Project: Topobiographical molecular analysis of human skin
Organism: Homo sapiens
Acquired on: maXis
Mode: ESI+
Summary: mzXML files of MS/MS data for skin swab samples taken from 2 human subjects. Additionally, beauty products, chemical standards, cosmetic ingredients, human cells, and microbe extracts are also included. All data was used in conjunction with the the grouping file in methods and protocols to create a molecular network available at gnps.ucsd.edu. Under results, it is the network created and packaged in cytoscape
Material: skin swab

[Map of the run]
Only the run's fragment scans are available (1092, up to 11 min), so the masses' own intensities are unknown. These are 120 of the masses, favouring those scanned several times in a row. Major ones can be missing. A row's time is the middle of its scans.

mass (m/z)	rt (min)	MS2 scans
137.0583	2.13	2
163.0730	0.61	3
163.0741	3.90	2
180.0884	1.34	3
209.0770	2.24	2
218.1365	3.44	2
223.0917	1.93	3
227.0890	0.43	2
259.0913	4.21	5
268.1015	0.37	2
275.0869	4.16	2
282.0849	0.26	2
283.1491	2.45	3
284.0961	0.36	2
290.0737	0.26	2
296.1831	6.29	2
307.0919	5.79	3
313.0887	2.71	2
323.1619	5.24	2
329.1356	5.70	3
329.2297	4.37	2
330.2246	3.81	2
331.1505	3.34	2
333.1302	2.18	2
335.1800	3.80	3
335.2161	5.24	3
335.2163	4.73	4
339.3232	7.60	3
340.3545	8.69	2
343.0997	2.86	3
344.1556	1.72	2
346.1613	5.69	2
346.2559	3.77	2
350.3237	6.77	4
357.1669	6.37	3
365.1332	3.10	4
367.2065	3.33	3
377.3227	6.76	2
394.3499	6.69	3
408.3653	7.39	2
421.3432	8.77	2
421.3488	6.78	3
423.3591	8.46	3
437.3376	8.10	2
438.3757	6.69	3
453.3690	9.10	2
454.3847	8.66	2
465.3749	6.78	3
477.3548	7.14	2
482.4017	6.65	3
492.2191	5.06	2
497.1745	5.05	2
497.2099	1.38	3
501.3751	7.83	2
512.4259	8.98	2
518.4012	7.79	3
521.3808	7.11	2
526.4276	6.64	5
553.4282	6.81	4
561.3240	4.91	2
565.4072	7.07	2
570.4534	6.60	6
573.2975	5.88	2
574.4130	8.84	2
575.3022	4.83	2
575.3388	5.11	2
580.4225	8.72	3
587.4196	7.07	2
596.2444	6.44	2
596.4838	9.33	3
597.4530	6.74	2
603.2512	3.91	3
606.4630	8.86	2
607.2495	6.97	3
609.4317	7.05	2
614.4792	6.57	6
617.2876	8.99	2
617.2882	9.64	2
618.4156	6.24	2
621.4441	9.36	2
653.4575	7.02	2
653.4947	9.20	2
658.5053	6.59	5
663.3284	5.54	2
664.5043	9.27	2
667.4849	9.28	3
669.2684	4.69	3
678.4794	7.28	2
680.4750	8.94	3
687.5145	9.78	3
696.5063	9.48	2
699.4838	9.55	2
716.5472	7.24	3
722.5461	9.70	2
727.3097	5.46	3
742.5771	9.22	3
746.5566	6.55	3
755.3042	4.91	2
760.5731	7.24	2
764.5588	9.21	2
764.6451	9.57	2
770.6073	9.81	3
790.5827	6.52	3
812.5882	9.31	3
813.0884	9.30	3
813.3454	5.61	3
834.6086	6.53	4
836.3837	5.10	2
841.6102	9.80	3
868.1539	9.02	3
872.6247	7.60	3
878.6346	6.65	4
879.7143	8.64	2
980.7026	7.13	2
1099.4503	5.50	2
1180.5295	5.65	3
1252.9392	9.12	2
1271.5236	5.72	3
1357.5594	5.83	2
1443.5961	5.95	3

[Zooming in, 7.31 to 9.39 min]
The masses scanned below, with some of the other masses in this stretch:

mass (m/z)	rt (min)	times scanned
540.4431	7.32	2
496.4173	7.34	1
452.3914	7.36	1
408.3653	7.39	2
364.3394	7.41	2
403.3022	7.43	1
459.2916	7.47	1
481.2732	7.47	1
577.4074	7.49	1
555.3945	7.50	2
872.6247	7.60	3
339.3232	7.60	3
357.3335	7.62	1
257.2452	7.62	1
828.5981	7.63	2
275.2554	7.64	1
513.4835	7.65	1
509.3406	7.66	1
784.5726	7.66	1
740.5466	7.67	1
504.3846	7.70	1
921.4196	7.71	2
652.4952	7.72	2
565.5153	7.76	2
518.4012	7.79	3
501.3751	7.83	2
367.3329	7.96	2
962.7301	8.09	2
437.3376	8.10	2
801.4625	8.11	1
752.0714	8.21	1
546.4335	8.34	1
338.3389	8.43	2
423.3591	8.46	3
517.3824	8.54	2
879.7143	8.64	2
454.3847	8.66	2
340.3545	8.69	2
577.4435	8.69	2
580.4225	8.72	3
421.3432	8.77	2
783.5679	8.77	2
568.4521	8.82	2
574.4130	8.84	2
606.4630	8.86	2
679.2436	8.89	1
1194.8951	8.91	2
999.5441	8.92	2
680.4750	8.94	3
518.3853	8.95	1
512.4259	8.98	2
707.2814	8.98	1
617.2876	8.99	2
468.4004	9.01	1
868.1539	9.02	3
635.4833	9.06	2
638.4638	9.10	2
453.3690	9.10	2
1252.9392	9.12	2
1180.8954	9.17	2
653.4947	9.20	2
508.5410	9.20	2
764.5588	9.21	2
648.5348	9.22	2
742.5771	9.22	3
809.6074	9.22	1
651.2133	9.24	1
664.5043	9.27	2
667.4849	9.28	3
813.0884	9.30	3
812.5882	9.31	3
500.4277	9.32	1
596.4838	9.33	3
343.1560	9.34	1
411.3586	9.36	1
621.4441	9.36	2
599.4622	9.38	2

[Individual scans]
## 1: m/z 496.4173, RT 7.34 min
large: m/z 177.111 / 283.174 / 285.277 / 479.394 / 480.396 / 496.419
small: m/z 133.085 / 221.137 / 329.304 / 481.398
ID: [M+NH4]+ of C26H54O7; a weak lead is 3,6,9,12,15,18-Hexaoxadotriacontan-1-ol, CCCCCCCCCCCCCCOCCOCCOCCOCCOCCOCCO or something close to it. Estimated probability 0.66. Likely class: Organooxygen compounds.
Peaks: 283.174 = C12H27O7+; 479.394 = C26H55O7+ (NH3 lost); 496.419 = C26H58NO7+ (precursor)

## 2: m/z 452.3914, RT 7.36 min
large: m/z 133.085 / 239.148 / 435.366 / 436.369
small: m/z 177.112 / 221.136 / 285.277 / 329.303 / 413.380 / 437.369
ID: [M+NH4]+ of C24H50O6; a weak lead is CCCCCCCCCCCCCCOCCOCCOCCOCCOCCO or something close to it. Estimated probability 0.52. Likely class: Organooxygen compounds.
Peaks: 239.148 = C10H23O6+; 435.366 = C24H51O6+ (NH3 lost)

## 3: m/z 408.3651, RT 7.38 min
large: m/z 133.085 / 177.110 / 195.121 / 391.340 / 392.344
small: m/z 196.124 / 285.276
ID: [M+NH4]+ of C22H46O5; a weak lead is 2-[2-[2-(2-tetradecoxyethoxy)ethoxy]ethoxy]ethanol, CCCCCCCCCCCCCCOCCOCCOCCOCCO or something close to it. Estimated probability 0.60. Likely class: Organooxygen compounds.
Peaks: 195.121 = C8H19O5+; 391.340 = C22H47O5+ (NH3 lost)

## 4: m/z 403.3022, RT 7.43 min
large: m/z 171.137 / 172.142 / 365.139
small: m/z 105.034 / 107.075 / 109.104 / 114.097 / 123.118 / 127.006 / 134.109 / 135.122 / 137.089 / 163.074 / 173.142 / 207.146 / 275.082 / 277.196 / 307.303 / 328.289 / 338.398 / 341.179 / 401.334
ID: [M+H]+ of C22H42O6; a weak lead is Triethylene glycol bis(2-ethylhexanoate), CCCCC(CC)C(=O)OCCOCCOCCOC(=O)C(CC)CCCC or something close to it. A better scan would help confirm this. Estimated probability 0.51.
Peaks: 105.034 = C7H5O+; 123.118 = C9H15+; 163.074 = C10H11O2+; 171.137 = C10H19O2+; 277.196 = C14H29O5+
Candidates for C22H42O6 [M+H]+, with the chance of each: Triethylene glycol bis(2-ethylhexanoate), CCCCC(CC)C(=O)OCCOCCOCCOC(=O)C(CC)CCCC: 15%; none of these: 85%

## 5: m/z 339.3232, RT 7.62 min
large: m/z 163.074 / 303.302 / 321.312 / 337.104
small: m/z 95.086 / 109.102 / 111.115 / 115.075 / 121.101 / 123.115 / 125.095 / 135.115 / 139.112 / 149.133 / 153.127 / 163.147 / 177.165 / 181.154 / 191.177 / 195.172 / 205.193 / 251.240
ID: Best ion formula, uncertain: C22H43O2+. Some main peaks are unassigned, so the spectrum may be mixed.

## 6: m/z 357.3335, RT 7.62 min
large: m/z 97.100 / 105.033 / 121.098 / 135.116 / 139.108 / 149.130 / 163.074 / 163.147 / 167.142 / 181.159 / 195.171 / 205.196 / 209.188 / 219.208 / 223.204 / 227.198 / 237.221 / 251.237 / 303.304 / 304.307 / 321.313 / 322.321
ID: C22H45O3+; most likely C22H44O3 as [M+H]+. No structure assigned. Estimated probability 0.94. Likely class: Fatty Acyls.
Peaks: 97.100 = C7H13+; 135.116 = C10H15+; 149.130 = C11H17+; 163.147 = C12H19+; 167.142 = C11H19O+; 181.159 = C12H21O+; 195.171 = C13H23O+; 227.198 = C14H27O2+; 303.304 = C22H39+ (3 H2O lost); 321.313 = C22H41O+ (2 H2O lost)
Candidates for C22H44O3 [M+H]+, with the chance of each: 22-hydroxydocosanoate, O=C(O)CCCCCCCCCCCCCCCCCCCCCO: 24%; 9-hydroxydocosanoic acid, CCCCCCCCCCCCCC(O)CCCCCCCC(=O)O: 8%; none of these: 68%

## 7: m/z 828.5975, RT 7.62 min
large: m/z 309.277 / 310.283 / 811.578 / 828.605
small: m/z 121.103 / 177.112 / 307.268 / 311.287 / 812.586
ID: [M+NH4]+ of C42H82O14; a weak lead is CCCCCCCCC=CCCCCCCCC(=O)OCCOCCOCCOCCOCCOCCOCCOCCOCCOCCOCCOCCO or something close to it. Estimated probability 0.51.
Peaks: 177.112 = C8H17O4+; 309.277 = C20H37O2+; 811.578 = C42H83O14+ (NH3 lost); 828.605 = C42H86NO14+ (precursor)

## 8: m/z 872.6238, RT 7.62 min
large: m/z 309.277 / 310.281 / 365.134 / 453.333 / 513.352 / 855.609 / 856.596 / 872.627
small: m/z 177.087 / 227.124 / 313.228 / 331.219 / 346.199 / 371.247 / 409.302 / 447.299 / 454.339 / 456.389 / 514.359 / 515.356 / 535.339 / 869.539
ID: Best ion formula, uncertain: C44H90NO15+. A better scan would help confirm this. Estimated probability 0.79.
Peaks: 309.277 = C20H37O2+; 346.199 = C20H28NO4+; 447.299 = C34H39+; 453.333 = C30H45O3+; 454.339 = C22H48NO8+; 514.359 = C24H52NO10+; 855.609 = C44H87O15+ (NH3 lost); 856.596 = C43H86NO15+ (CH4 lost); 872.627 = C44H90NO15+ (precursor)

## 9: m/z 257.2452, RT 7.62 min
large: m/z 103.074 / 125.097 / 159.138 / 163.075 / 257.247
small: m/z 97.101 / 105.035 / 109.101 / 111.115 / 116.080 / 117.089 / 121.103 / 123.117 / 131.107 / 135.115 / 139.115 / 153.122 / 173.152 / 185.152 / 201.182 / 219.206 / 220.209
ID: Best ion formula, uncertain: C16H33O2+.

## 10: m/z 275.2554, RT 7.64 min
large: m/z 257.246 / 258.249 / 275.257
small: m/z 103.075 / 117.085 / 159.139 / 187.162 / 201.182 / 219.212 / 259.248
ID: Best ion formula, uncertain: C16H35O3+. Another ion of the same compound would help confirm this. Estimated probability 0.79.
Peaks: 103.075 = C5H11O2+; 159.139 = C9H19O2+; 201.182 = C12H25O2+ (C4H10O lost); 257.246 = C16H33O2+ (H2O lost); 275.257 = C16H35O3+ (precursor)

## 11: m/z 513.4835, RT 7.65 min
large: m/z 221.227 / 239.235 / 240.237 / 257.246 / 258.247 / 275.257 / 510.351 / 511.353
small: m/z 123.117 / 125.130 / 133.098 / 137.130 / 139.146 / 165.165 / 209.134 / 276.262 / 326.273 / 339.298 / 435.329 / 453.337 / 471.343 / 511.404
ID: Composition C32H65O4+; not identified further. A better scan would help confirm this. Estimated probability 0.94.
Peaks: 123.117 = C9H15+; 125.130 = C9H17+; 139.146 = C10H19+; 165.165 = C12H21+; 221.227 = C16H29+; 239.235 = C16H31O+; 257.246 = C16H33O2+; 275.257 = C16H35O3+

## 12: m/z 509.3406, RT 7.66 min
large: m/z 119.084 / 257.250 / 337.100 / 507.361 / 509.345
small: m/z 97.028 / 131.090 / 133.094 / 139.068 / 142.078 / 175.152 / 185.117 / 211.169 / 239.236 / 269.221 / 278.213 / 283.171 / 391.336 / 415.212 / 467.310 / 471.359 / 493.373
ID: Best ion formula, uncertain: C27H50NaO7+. Another ion of the same compound would help confirm this.

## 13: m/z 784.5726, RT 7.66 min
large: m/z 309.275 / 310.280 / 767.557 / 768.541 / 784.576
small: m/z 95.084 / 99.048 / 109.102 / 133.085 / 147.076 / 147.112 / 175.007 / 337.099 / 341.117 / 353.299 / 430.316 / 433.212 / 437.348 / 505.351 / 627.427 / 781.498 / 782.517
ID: C40H82NO13+; most likely C40H78O13 as [M+NH4]+. No structure assigned. A better scan would help confirm this. Estimated probability 0.73.
Peaks: 95.084 = C7H11+; 109.102 = C8H13+; 133.085 = C6H13O3+; 309.275 = C20H37O2+; 353.299 = C22H41O3+; 430.316 = C23H44NO6+; 437.348 = C23H49O7+; 627.427 = C31H63O12+; 768.541 = C39H78NO13+ (CH4 lost); 784.576 = C40H82NO13+ (precursor)
Candidates for C40H78O13 [M+NH4]+, with the chance of each: CCCCCCCCC=CCCCCCCCC(=O)OCCOCCOCCOCCOCCOCCOCCOCCOCCOCCOCCO (in silico): 15%; none of these: 85%

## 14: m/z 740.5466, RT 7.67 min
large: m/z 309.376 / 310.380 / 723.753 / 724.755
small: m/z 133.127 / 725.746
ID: Best ion formula, uncertain: C38H78NO12+. A better scan would help confirm this. Some main peaks are unassigned, so the spectrum may be mixed.

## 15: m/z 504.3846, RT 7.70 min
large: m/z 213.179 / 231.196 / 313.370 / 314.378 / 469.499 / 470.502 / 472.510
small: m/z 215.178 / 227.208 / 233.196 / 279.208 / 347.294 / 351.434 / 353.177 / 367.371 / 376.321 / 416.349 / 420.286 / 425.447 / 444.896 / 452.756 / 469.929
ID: Best ion formula, uncertain: C27H54NO7+. A better scan would help confirm this. Some main peaks are unassigned, so the spectrum may be mixed.

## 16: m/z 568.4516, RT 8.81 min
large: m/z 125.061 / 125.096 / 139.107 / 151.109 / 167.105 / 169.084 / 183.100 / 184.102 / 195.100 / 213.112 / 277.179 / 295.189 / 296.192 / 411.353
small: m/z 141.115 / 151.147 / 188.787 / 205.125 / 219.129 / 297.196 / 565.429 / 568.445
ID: C33H62NO6+; most likely C33H58O6 as [M+NH4]+. No structure assigned. Estimated probability 0.89.
Peaks: 125.061 = C7H9O2+; 125.096 = C8H13O+; 151.147 = C11H19+; 167.105 = C10H15O2+; 169.084 = C9H13O3+; 183.100 = C10H15O3+; 195.100 = C11H15O3+; 213.112 = C11H17O4+; 277.179 = C17H25O3+; 295.189 = C17H27O4+

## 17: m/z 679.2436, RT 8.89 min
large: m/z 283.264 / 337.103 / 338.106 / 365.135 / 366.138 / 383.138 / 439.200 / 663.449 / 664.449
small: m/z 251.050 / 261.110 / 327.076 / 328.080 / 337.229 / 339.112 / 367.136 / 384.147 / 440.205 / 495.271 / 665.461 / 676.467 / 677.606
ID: Best ion formula, uncertain: C35H35N8O5S+. Estimated probability 0.58.
Candidates for C35H34N8O5S [M+H]+, with the chance of each: [C-]#[N+]C(=Cc1cc2c(s1)-c1ccc(N(C)CCOC(=O)NCc3ccc(COc4nc(N)nc5nc[nH]c45)cc3)cc1C2(C)C)C(=O)OC: 31%; COC(=O)C(C#N)=Cc1cc2c(s1)-c1ccc(N(C)CCOC(=O)NCc3ccc(COc4nc(N)nc5nc[nH]c45)cc3)cc1C2(C)C: 10%; none of these: 59%

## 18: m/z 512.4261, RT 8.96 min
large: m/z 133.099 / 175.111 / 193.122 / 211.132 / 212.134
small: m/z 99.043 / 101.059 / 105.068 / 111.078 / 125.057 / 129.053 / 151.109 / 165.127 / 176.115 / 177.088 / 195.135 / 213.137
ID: Best ion formula, uncertain: C30H58NO5+. Estimated probability 0.55.
Peaks: 99.043 = C5H7O2+; 101.059 = C5H9O2+; 105.068 = C8H9+; 111.078 = C7H11O+; 125.057 = C7H9O2+; 129.053 = C6H9O3+; 133.099 = C10H13+; 151.109 = C10H15O+; 165.127 = C11H17O+; 175.111 = C12H15O+; 177.088 = C11H13O2+; 193.122 = C12H17O2+; 195.135 = C12H19O2+; 211.132 = C12H19O3+

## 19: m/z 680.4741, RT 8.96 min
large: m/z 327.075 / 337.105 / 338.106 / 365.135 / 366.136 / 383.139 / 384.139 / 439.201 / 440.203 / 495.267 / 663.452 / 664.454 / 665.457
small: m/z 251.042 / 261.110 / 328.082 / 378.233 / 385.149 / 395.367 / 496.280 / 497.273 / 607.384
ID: Tentatively Tris(2,4-di-tert-butylphenyl)phosphate, CC(C)(C)c1ccc(OP(=O)(Oc2ccc(C(C)(C)C)cc2C(C)(C)C)Oc2ccc(C(C)(C)C)cc2C(C)(C)C)c(C(C)(C)C)c1 (C42H63O4P, [M+NH4]+). A better scan would help confirm this. Estimated probability 0.66.
Peaks: 251.042 = C12H12O4P+; 383.139 = C22H24O4P+; 395.367 = C29H47+; 439.201 = C26H32O4P+; 495.267 = C30H40O4P+; 607.384 = C38H56O4P+ (C4H11N lost); 663.452 = C42H64O4P+ (NH3 lost)
Candidates for C42H63O4P [M+NH4]+, with the chance of each: Tris(2,4-di-tert-butylphenyl)phosphate, CC(C)(C)c1ccc(OP(=O)(Oc2ccc(C(C)(C)C)cc2C(C)(C)C)Oc2ccc(C(C)(C)C)cc2C(C)(C)C)c(C(C)(C)C)c1: 66%; none of these: 34%

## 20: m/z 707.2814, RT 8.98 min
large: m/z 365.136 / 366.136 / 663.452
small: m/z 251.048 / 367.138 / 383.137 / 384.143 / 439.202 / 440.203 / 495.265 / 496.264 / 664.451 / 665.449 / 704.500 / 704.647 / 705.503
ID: Tentatively Di(propylene glycol) dibenzoate, CC(COCC(C)OC(=O)c1ccccc1)OC(=O)c1ccccc1 (C20H22O5, [2M+Na]+). Another ion of the same compound would help confirm this. Estimated probability 0.63.

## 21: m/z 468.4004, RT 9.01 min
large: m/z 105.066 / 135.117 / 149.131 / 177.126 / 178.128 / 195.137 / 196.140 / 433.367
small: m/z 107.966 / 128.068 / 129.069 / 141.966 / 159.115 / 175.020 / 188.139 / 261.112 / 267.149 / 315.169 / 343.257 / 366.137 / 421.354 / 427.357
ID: Best ion formula, uncertain: C28H54NO4+. A better scan would help confirm this. Estimated probability 0.72.
Peaks: 128.068 = C6H10NO2+; 129.069 = C10H9+; 135.117 = C10H15+; 149.131 = C11H17+; 159.115 = C12H15+; 177.126 = C12H17O+; 195.137 = C12H19O2+; 433.367 = C28H49O3+ (H2O + NH3 lost)

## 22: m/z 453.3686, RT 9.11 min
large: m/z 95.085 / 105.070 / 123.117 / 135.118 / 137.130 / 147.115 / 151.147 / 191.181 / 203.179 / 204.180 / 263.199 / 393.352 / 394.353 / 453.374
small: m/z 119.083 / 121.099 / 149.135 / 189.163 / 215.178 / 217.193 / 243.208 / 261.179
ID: Best ion formula, uncertain: C31H49O2+. Estimated probability 0.82.
Peaks: 95.085 = C7H11+; 105.070 = C8H9+; 119.083 = C9H11+; 121.099 = C9H13+; 123.117 = C9H15+; 135.118 = C10H15+; 137.130 = C10H17+; 147.115 = C11H15+; 151.147 = C11H19+; 189.163 = C14H21+; 203.179 = C15H23+; 215.178 = C16H23+; 217.193 = C16H25+; 243.208 = C18H27+; 263.199 = C17H27O2+; 393.352 = C29H45+ (C2H4O2 lost); 453.374 = C31H49O2+ (precursor)
Candidates for C31H48O2 [M+H]+, with the chance of each: COC(=O)C12CCC(C)(C)CC1C1=CCC3C4(C)CC=CC(C)(C)C4CCC3(C)C1(C)CC2: 17%; COC(=O)C12CCC(C)(C)CC1C1=CCC3C4(C)CCC(=C(C)C)C4CCC3(C)C1(C)CC2: 14%; COC(=O)C12CCC(C)(C)CC1C1=CCC3C4(C)CC=C(C(C)C)C4CCC3(C)C1(C)CC2: 7%; none of these: 62%

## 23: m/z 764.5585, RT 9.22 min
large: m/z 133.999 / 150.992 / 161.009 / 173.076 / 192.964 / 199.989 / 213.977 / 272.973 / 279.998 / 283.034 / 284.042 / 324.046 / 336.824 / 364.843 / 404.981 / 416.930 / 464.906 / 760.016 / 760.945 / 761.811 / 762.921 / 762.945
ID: Composition C42H79NNaO9+; not identified further. Another ion of the same compound would help confirm this.

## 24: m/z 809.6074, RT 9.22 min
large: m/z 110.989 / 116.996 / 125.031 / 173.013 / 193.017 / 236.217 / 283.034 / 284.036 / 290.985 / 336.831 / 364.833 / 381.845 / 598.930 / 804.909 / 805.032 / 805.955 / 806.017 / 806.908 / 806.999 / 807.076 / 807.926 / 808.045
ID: Best ion formula, uncertain: C42H86N2O10P+. A better scan would help confirm this.

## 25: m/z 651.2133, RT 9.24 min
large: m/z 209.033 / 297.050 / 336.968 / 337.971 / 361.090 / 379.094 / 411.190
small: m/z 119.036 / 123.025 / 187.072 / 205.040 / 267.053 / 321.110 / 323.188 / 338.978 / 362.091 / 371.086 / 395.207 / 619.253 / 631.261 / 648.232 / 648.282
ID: Best ion formula, uncertain: C36H36NaO10+. A better scan would help confirm this. Some main peaks are unassigned, so the spectrum may be mixed.

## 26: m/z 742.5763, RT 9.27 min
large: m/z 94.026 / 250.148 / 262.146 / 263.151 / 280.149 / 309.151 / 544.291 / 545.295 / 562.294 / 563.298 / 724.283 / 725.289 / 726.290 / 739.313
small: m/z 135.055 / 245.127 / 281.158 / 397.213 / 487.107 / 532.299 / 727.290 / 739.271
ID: Best ion formula, uncertain: C42H80NO9+. A better scan would help confirm this. Some main peaks are unassigned, so the spectrum may be mixed.

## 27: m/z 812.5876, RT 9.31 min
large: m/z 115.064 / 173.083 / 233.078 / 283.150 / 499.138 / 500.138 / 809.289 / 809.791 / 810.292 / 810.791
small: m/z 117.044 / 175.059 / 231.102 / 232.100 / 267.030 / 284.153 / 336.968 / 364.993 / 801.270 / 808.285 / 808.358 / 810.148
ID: Best ion formula, uncertain: C45H82NO11+. Another ion of the same compound would help confirm this. Some main peaks are unassigned, so the spectrum may be mixed.

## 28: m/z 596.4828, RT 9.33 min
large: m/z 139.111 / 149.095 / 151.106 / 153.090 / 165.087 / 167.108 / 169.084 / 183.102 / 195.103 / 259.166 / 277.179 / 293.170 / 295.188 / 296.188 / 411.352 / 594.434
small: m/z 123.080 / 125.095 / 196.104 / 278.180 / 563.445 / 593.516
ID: Best ion formula, uncertain: C35H66NO6+. A better scan would help confirm this. Estimated probability 0.83.
Peaks: 123.080 = C8H11O+; 125.095 = C8H13O+; 139.111 = C9H15O+; 149.095 = C10H13O+; 153.090 = C9H13O2+; 169.084 = C9H13O3+; 183.102 = C10H15O3+; 259.166 = C17H23O2+; 277.179 = C17H25O3+; 293.170 = C17H25O4+; 295.188 = C17H27O4+

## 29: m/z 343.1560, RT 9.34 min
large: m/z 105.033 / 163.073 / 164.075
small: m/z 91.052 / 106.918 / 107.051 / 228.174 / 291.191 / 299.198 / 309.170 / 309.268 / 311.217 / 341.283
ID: Tentatively Di(propylene glycol) dibenzoate, CC(COCC(C)OC(=O)c1ccccc1)OC(=O)c1ccccc1 (C20H22O5, [M+H]+). A better scan would help confirm this. Estimated probability 0.52.
Peaks: 91.052 = C7H7+; 105.033 = C7H5O+; 163.073 = C10H11O2+
Candidates for C20H22O5 [M+H]+, with the chance of each: Di(propylene glycol) dibenzoate, CC(COCC(C)OC(=O)c1ccccc1)OC(=O)c1ccccc1: 52%; 2-(2-benzoyloxypropoxy)propyl benzoate, CC(COC(=O)c1ccccc1)OCC(C)OC(=O)c1ccccc1: 9%; 3-(3-benzoyloxypropoxy)propyl benzoate, O=C(OCCCOCCCOC(=O)c1ccccc1)c1ccccc1: 8%; 2-(1-benzoyloxypropan-2-yloxy)propyl benzoate, CC(COC(=O)c1ccccc1)OC(C)COC(=O)c1ccccc1: 7%; none of these: 24%

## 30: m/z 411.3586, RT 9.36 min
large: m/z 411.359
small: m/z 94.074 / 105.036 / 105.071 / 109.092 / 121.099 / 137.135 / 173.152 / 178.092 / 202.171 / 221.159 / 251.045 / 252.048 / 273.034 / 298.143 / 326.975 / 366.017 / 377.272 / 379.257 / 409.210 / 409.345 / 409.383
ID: Best ion formula, uncertain: C29H47O+. Possibly formed in the source.

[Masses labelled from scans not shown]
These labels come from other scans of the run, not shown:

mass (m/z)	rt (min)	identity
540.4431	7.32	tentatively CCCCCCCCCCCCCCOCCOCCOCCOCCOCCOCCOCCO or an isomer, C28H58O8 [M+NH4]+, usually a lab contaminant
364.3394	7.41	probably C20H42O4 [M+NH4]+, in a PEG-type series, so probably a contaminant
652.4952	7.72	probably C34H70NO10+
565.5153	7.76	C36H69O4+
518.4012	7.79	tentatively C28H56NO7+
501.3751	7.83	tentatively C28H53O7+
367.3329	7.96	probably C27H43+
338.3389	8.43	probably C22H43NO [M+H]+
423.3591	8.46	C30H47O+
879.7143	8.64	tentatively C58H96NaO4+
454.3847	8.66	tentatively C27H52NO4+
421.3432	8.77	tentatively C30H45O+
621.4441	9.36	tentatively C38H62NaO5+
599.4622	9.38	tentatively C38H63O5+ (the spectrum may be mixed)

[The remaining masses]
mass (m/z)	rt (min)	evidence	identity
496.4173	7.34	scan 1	tentatively 3,6,9,12,15,18-Hexaoxadotriacontan-1-ol or an isomer, C26H54O7 [M+NH4]+, usually a lab contaminant
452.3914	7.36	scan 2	tentatively CCCCCCCCCCCCCCOCCOCCOCCOCCOCCO or an isomer, C24H50O6 [M+NH4]+, usually a lab contaminant
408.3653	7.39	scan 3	tentatively 2-[2-[2-(2-tetradecoxyethoxy)ethoxy]ethoxy]ethanol or an isomer, C22H46O5 [M+NH4]+, usually a lab contaminant
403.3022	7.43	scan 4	tentatively Triethylene glycol bis(2-ethylhexanoate) or an isomer, C22H42O6 [M+H]+, usually a lab contaminant
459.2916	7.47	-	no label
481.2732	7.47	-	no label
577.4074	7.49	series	probably an ethoxylated polymer, in a series with steps of C2H4O
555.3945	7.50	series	probably an ethoxylated polymer, in a series with steps of C2H4O
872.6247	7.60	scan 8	tentatively C44H90NO15+
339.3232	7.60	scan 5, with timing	probably [M+H-H2O]+ of the molecule that gives 357.3335 (C22H44O3)
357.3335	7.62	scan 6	probably C22H44O3 [M+H]+
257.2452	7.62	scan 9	tentatively C16H33O2+
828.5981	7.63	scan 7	tentatively CCCCCCCCC=CCCCCCCCC(=O)OCCOCCOCCOCCOCCOCCOCCOCCOCCOCCOCCOCCO or an isomer, C42H82O14 [M+NH4]+, usually a lab contaminant
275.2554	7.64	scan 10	tentatively C16H35O3+
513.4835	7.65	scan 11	probably C32H65O4+
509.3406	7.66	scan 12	tentatively C27H50NaO7+
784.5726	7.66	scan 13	probably C40H78O13 [M+NH4]+
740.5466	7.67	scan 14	tentatively C38H78NO12+ (the spectrum may be mixed)
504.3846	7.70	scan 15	tentatively C27H54NO7+ (the spectrum may be mixed)
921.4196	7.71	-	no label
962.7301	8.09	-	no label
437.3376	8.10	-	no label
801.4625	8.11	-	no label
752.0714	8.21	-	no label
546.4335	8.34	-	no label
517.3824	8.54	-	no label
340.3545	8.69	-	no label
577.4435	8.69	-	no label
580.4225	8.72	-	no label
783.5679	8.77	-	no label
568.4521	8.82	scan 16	probably C33H58O6 [M+NH4]+
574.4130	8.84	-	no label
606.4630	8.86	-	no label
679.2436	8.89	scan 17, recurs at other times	tentatively C35H35N8O5S+ (perhaps background, or a peak's tail)
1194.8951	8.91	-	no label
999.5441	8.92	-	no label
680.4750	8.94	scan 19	tentatively Tris(2,4-di-tert-butylphenyl)phosphate, C42H63O4P [M+NH4]+, usually a lab contaminant
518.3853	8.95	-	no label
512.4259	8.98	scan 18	tentatively C30H58NO5+
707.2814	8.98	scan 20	tentatively Di(propylene glycol) dibenzoate, C20H22O5 [2M+Na]+, usually a lab contaminant
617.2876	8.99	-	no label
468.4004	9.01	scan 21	tentatively C28H54NO4+
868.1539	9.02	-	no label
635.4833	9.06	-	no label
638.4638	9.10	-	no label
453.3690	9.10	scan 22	tentatively C31H49O2+
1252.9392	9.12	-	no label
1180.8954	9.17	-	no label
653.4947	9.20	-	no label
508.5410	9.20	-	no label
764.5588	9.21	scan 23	probably C42H79NNaO9+
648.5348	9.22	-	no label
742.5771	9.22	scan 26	tentatively C42H80NO9+ (the spectrum may be mixed)
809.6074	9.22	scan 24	tentatively C42H86N2O10P+
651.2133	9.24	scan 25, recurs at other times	tentatively C36H36NaO10+ (the spectrum may be mixed) (perhaps background, or a peak's tail)
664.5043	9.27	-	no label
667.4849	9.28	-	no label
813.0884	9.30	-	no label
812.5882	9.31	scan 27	tentatively C45H82NO11+ (the spectrum may be mixed)
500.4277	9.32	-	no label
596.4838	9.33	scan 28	tentatively C35H66NO6+
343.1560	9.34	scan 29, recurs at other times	tentatively Di(propylene glycol) dibenzoate, C20H22O5 [M+H]+, usually a lab contaminant (perhaps background, or a peak's tail)
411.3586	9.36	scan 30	tentatively C29H47O+

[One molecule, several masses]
- At 7.62 min, 2 masses probably come from one molecule, C22H44O3: 357.3335 [M+H]+ and 339.3232 [M+H-H2O]+.